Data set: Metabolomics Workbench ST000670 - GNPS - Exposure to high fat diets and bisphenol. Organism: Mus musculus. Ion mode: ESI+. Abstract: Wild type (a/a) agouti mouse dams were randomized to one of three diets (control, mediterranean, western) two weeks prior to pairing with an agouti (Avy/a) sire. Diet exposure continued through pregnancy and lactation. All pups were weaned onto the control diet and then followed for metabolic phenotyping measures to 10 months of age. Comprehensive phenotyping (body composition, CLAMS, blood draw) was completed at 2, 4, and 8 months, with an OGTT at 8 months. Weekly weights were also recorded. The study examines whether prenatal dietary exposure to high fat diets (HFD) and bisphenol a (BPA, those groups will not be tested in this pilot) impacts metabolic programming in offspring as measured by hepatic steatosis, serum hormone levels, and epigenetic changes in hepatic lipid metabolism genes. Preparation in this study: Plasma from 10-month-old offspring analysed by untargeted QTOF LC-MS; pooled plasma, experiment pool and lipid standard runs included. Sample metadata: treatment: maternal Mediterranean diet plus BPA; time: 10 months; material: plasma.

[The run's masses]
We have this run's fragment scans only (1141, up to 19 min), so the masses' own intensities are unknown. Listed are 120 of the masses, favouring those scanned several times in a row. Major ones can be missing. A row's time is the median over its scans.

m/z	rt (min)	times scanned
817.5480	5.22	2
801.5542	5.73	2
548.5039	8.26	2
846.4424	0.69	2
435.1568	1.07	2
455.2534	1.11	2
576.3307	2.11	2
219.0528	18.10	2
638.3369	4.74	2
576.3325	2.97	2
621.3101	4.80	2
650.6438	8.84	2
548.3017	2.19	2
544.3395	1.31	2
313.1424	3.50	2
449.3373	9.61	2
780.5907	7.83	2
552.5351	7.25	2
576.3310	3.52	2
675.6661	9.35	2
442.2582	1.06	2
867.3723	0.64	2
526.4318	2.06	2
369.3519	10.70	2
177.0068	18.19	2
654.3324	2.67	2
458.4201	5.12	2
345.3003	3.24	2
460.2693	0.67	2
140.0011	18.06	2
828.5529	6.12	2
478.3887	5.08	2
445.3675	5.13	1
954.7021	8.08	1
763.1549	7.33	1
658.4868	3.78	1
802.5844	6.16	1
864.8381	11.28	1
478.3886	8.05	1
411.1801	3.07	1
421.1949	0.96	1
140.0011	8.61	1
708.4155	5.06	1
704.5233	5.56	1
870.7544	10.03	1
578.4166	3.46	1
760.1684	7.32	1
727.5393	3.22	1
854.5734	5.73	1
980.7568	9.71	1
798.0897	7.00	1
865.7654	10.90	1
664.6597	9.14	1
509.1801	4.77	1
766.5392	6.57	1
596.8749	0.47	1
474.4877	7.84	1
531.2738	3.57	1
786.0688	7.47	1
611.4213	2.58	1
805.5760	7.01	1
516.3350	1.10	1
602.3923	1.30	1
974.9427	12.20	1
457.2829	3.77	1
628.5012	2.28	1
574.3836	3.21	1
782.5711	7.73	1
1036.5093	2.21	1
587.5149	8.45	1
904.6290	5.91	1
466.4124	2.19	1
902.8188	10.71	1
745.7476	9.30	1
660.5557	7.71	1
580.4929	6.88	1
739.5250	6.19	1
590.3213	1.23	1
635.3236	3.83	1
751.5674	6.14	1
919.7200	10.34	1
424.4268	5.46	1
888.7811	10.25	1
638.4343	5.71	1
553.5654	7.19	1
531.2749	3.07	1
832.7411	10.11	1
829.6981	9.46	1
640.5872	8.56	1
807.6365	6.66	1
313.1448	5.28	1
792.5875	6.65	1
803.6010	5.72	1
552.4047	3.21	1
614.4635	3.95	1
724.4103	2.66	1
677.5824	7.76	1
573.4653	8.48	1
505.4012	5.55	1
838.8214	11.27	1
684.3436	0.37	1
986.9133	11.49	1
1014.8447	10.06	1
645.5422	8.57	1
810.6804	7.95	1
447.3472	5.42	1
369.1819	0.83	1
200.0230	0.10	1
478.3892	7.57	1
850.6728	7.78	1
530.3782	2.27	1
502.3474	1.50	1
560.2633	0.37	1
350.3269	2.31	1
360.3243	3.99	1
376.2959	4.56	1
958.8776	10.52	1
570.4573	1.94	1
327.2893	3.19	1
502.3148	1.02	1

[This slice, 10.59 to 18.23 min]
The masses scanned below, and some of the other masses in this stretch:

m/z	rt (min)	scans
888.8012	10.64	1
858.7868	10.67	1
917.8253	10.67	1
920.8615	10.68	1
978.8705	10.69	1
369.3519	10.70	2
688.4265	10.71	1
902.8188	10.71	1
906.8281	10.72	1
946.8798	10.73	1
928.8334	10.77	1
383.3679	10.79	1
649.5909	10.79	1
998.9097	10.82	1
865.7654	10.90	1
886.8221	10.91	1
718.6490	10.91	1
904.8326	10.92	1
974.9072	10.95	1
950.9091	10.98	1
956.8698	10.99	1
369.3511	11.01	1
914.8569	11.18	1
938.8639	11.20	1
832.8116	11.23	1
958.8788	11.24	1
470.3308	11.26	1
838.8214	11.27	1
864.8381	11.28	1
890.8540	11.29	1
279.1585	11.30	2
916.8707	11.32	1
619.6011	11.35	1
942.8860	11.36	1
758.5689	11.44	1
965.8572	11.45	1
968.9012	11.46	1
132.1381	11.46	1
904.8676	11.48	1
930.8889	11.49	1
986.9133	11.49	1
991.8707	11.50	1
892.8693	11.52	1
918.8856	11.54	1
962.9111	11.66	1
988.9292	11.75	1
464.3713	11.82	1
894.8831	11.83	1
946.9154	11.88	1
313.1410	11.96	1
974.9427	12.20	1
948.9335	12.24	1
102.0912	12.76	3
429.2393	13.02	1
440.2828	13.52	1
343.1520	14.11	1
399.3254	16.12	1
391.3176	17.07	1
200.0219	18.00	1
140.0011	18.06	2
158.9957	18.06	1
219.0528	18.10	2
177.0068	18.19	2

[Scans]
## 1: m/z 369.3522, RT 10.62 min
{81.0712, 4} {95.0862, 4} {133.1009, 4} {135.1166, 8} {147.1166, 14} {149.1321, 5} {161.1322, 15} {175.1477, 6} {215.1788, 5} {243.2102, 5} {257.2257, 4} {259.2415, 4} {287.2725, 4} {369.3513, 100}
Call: Composition C27H45+; not identified further. (p = 1.00). Class: Steroids and steroid derivatives. Possibly formed in the source.
Annotated peaks: 95.0862 C7H11+; 133.1009 C10H13+; 135.1166 C10H15+; 147.1166 C11H15+; 149.1321 C11H17+; 161.1322 C12H17+; 175.1477 C13H19+; 215.1788 C16H23+; 243.2102 C18H27+; 257.2257 C19H29+; 259.2415 C19H31+; 287.2725 C21H35+; 369.3513 C27H45+ (precursor)

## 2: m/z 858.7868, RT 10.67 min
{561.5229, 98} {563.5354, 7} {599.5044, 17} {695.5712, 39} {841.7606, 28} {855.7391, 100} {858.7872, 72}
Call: Composition C55H104NO5+; not identified further.

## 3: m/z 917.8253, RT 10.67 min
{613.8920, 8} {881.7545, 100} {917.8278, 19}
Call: Tentative composition C57H109N2O6+. This ion alone may not settle the call. Some main peaks are unassigned, so the spectrum may be mixed.

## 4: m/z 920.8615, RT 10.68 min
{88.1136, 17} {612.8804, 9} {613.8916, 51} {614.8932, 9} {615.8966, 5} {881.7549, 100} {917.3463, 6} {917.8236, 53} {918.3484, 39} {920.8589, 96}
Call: Composition C58H114NO6+; not identified further. This scan alone may not settle the call. Some main peaks are unassigned, so the spectrum may be mixed.

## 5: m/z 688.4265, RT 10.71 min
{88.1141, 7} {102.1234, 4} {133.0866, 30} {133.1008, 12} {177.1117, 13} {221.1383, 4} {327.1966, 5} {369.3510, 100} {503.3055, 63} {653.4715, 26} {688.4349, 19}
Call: By mass alone: 133.1008 C10H13+, 133.0866 C6H13O3+. Possible markers: 133.0866 (polyethylene glycol unit). Candidate ion formulas, none certain: C35H62NO12+, score 0.17. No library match.

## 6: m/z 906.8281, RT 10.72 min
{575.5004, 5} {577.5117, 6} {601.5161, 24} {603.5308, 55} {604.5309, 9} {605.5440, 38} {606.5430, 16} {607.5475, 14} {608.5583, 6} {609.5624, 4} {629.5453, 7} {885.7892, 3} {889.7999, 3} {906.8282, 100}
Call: Formula: undetermined. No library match. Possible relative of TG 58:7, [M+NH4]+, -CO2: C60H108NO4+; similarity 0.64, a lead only.

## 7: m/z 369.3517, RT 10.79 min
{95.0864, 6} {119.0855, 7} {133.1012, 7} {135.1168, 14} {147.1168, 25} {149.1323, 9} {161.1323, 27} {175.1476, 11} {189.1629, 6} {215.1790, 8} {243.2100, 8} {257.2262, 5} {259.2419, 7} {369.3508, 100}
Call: Composition C27H45+; not identified further. (p = 1.00). Class: Steroids and steroid derivatives.
Annotated peaks: 95.0864 C7H11+; 119.0855 C9H11+; 133.1012 C10H13+; 135.1168 C10H15+; 147.1168 C11H15+; 149.1323 C11H17+; 161.1323 C12H17+; 175.1476 C13H19+; 189.1629 C14H21+; 215.1790 C16H23+; 243.2100 C18H27+; 257.2262 C19H29+; 259.2419 C19H31+; 369.3508 C27H45+ (precursor)

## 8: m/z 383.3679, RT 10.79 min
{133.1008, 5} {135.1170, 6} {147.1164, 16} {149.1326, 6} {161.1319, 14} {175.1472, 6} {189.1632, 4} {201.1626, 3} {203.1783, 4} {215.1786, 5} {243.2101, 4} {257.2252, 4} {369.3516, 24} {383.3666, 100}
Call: Composition C28H47+; not identified further. (p = 0.97). Class: Steroids and steroid derivatives.
Annotated peaks: 133.1008 C10H13+; 135.1170 C10H15+; 147.1164 C11H15+; 149.1326 C11H17+; 161.1319 C12H17+; 175.1472 C13H19+; 189.1632 C14H21+; 201.1626 C15H21+; 203.1783 C15H23+; 215.1786 C16H23+; 243.2101 C18H27+; 257.2252 C19H29+; 369.3516 C27H45+; 383.3666 C28H47+ (precursor)
Structure candidates for C28H48O [M+H-H2O]+, most likely first: Campesterol, CC(C)C(C)CCC(C)C1CCC2C3CC=C4CC(O)CCC4(C)C3CCC12C 0.08; CCC(C)CCCC(C)C1CCC2C3CC=C4CC(O)CCC4(C)C3CCC12C 0.04; not listed 0.88

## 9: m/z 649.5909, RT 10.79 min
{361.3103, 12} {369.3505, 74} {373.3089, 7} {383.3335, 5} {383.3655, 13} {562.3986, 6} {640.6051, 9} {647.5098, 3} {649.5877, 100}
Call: Likely the lipid CE 18:2 (C45H76O2, [M+H]+). (p = 0.79).
Annotated peaks: 361.3103 C24H41O2+; 369.3505 C27H45+; 373.3089 C25H41O2+; 383.3655 C28H47+; 649.5877 C45H77O2+ (precursor)

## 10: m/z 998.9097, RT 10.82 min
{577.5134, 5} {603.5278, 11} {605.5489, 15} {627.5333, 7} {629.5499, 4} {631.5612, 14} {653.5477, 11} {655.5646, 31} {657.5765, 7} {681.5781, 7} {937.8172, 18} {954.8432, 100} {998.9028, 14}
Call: Tentative composition C64H120NO6+. This scan alone may not settle the call. (p = 0.87).
Annotated peaks: 605.5489 C39H73O4+; 627.5333 C41H71O4+; 629.5499 C41H73O4+; 655.5646 C43H75O4+; 954.8432 C61H112NO6+; 998.9028 C64H120NO6+ (precursor)

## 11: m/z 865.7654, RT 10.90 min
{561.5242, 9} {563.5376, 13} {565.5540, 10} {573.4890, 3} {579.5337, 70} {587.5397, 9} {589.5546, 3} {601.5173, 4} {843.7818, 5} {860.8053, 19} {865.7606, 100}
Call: Tentative composition C55H102NaO5+.
Annotated peaks: 565.5540 C37H73O3+; 865.7606 C55H102NaO5+ (precursor)

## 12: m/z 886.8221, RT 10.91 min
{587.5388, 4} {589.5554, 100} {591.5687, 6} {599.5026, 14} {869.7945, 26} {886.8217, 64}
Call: Tentative composition C57H108NO5+.
Annotated peaks: 587.5388 C39H71O3+; 589.5554 C39H73O3+; 591.5687 C39H75O3+; 869.7945 C57H105O5+; 886.8217 C57H108NO5+ (precursor)

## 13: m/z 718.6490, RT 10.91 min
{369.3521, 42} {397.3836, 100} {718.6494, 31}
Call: Composition C49H84NO2+; not identified further. (p = 1.00). Class: Steroids and steroid derivatives.
Annotated peaks: 369.3521 C27H45+; 397.3836 C29H49+; 718.6494 C49H84NO2+ (precursor)

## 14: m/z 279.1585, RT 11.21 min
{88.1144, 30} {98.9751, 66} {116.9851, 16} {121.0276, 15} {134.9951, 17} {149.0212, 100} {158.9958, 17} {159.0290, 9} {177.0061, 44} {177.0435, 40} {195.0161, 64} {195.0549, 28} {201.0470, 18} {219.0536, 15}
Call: Composition C16H23O4+; not identified further. Some main peaks are unassigned, so the spectrum may be mixed.

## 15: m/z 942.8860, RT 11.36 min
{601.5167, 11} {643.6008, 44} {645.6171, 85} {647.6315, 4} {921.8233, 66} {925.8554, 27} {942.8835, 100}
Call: Tentative composition C61H116NO5+.
Annotated peaks: 601.5167 C39H69O4+; 643.6008 C43H79O3+; 645.6171 C43H81O3+; 647.6315 C43H83O3+; 925.8554 C61H113O5+; 942.8835 C61H116NO5+ (precursor)

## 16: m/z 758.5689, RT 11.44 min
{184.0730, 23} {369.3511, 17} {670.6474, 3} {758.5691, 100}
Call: phosphatidylcholine; PC 34:2; C42H80NO8P; [M+H]+. Sum composition; the individual chains are not resolved.
Annotated peaks: 184.0730 C5H15NO4P+; 369.3511 C27H45+; 758.5691 C42H81NO8P+ (precursor)

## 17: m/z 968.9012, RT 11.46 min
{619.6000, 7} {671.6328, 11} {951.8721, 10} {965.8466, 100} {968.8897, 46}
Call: Composition C63H118NO5+; not identified further. This ion alone may not settle the call. Some main peaks are unassigned, so the spectrum may be mixed.

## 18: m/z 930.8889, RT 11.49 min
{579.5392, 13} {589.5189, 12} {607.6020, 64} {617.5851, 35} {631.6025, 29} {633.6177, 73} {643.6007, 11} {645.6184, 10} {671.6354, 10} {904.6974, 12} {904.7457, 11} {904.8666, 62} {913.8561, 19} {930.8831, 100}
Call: Tentative composition C60H116NO5+. (p = 0.59).
Annotated peaks: 589.5189 C38H69O4+; 607.6020 C40H79O3+; 617.5851 C41H77O3+; 631.6025 C42H79O3+; 633.6177 C42H81O3+; 643.6007 C43H79O3+; 645.6184 C43H81O3+; 671.6354 C45H83O3+; 904.8666 C58H114NO5+; 913.8561 C60H113O5+; 930.8831 C60H116NO5+ (precursor)

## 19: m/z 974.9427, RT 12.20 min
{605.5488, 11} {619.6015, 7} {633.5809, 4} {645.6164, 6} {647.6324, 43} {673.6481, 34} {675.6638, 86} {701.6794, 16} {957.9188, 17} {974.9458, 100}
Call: Tentative composition C63H124NO5+.
Annotated peaks: 605.5488 C39H73O4+; 619.6015 C41H79O3+; 633.5809 C41H77O4+; 645.6164 C43H81O3+; 647.6324 C43H83O3+; 673.6481 C45H85O3+; 675.6638 C45H87O3+; 701.6794 C47H89O3+; 957.9188 C63H121O5+; 974.9458 C63H124NO5+ (precursor)

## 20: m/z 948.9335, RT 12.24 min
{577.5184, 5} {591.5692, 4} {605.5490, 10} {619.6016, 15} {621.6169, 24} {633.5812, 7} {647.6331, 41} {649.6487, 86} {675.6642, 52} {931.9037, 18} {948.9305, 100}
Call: Tentative composition C61H122NO5+.
Annotated peaks: 591.5692 C39H75O3+; 619.6016 C41H79O3+; 621.6169 C41H81O3+; 647.6331 C43H83O3+; 649.6487 C43H85O3+; 675.6642 C45H87O3+; 931.9037 C61H119O5+; 948.9305 C61H122NO5+ (precursor)

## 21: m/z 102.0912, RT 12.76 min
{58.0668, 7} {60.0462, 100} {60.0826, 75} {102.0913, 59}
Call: Tentative composition C5H12NO+.

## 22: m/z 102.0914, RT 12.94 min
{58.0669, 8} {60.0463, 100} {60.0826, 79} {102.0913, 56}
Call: Tentative composition C5H12NO+.

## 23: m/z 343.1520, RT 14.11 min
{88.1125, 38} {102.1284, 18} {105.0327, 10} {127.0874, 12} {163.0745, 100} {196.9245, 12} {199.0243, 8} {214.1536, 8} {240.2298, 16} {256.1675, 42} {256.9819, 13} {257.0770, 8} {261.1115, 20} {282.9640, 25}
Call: By mass alone: 127.0874 C6H11N2O+, 102.1284 C6H16N+, 88.1125 C5H14N+. Formula: undetermined. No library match.

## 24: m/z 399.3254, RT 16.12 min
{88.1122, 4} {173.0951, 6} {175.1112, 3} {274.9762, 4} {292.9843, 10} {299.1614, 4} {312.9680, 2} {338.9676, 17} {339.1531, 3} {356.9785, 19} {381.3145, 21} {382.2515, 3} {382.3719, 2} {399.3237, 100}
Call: Neutral losses: H2O to 381.3145. By mass alone: 88.1122 C5H14N+. Formula: undetermined. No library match.

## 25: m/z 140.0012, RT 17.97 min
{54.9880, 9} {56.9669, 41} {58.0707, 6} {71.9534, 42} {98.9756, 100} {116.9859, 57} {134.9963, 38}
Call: Likely inorganic or metal-containing ion. (p = 0.80)

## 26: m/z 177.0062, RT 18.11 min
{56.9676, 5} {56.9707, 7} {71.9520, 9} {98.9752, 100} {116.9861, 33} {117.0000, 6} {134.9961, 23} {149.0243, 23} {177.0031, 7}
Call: Likely calcium adduct ion: CaC4H9O5+. (p = 0.90)

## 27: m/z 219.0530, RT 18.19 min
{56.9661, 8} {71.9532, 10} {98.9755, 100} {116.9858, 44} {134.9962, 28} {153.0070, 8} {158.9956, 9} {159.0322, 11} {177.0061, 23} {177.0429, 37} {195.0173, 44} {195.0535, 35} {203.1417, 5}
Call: Neutral losses: C2H2O to 177.0429, C3H6 to 177.0061, C2H4O2 to 159.0322. Formula: undetermined. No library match.

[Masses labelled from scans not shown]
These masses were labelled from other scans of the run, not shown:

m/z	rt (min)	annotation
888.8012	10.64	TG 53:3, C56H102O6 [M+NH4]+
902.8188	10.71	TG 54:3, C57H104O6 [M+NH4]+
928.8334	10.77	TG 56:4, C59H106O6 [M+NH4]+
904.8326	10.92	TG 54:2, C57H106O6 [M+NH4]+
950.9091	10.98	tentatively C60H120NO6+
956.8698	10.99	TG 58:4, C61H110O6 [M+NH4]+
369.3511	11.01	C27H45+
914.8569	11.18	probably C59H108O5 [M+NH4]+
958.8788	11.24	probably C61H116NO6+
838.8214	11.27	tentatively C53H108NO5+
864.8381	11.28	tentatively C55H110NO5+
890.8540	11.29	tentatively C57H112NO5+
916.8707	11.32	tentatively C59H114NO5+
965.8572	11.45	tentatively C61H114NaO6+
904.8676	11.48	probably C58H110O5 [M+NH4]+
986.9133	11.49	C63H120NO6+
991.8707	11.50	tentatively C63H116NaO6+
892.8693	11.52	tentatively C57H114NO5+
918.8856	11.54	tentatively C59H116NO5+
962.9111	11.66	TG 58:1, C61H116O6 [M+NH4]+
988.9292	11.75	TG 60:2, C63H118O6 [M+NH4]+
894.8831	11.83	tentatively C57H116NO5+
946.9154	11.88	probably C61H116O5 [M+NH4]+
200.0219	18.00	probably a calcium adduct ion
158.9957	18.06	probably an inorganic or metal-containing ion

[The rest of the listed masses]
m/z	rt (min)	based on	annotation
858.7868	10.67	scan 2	probably C55H104NO5+
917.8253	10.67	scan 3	tentatively C57H109N2O6+ (the spectrum may be mixed)
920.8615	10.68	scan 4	probably C58H114NO6+ (the spectrum may be mixed)
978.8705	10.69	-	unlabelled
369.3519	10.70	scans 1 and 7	C27H45+
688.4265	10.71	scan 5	unlabelled
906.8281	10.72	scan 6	unlabelled
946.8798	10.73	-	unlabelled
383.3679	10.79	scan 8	C28H47+
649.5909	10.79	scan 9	likely CE 18:2, C45H76O2 [M+H]+
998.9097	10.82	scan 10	tentatively C64H120NO6+
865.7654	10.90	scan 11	tentatively C55H102NaO5+
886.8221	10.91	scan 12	tentatively C57H108NO5+
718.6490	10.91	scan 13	C49H84NO2+
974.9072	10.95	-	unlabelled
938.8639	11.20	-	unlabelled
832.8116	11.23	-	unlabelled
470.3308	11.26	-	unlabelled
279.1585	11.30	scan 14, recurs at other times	probably C16H23O4+ (the spectrum may be mixed) (perhaps background, or a peak's tail)
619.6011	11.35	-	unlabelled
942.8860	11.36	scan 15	tentatively C61H116NO5+
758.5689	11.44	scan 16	PC 34:2, C42H80NO8P [M+H]+
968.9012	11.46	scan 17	probably C63H118NO5+ (the spectrum may be mixed)
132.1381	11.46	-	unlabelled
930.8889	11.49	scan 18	tentatively C60H116NO5+
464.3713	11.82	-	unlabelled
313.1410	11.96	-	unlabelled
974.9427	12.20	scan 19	tentatively C63H124NO5+
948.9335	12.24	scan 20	tentatively C61H122NO5+
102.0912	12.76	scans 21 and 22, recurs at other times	tentatively C5H12NO+ (perhaps background, or a peak's tail)
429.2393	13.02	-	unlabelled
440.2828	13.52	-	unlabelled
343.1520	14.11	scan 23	unlabelled
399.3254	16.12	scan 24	unlabelled
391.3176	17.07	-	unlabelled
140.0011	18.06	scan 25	probably an inorganic or metal-containing ion
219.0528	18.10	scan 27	unlabelled
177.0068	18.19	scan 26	probably a calcium adduct ion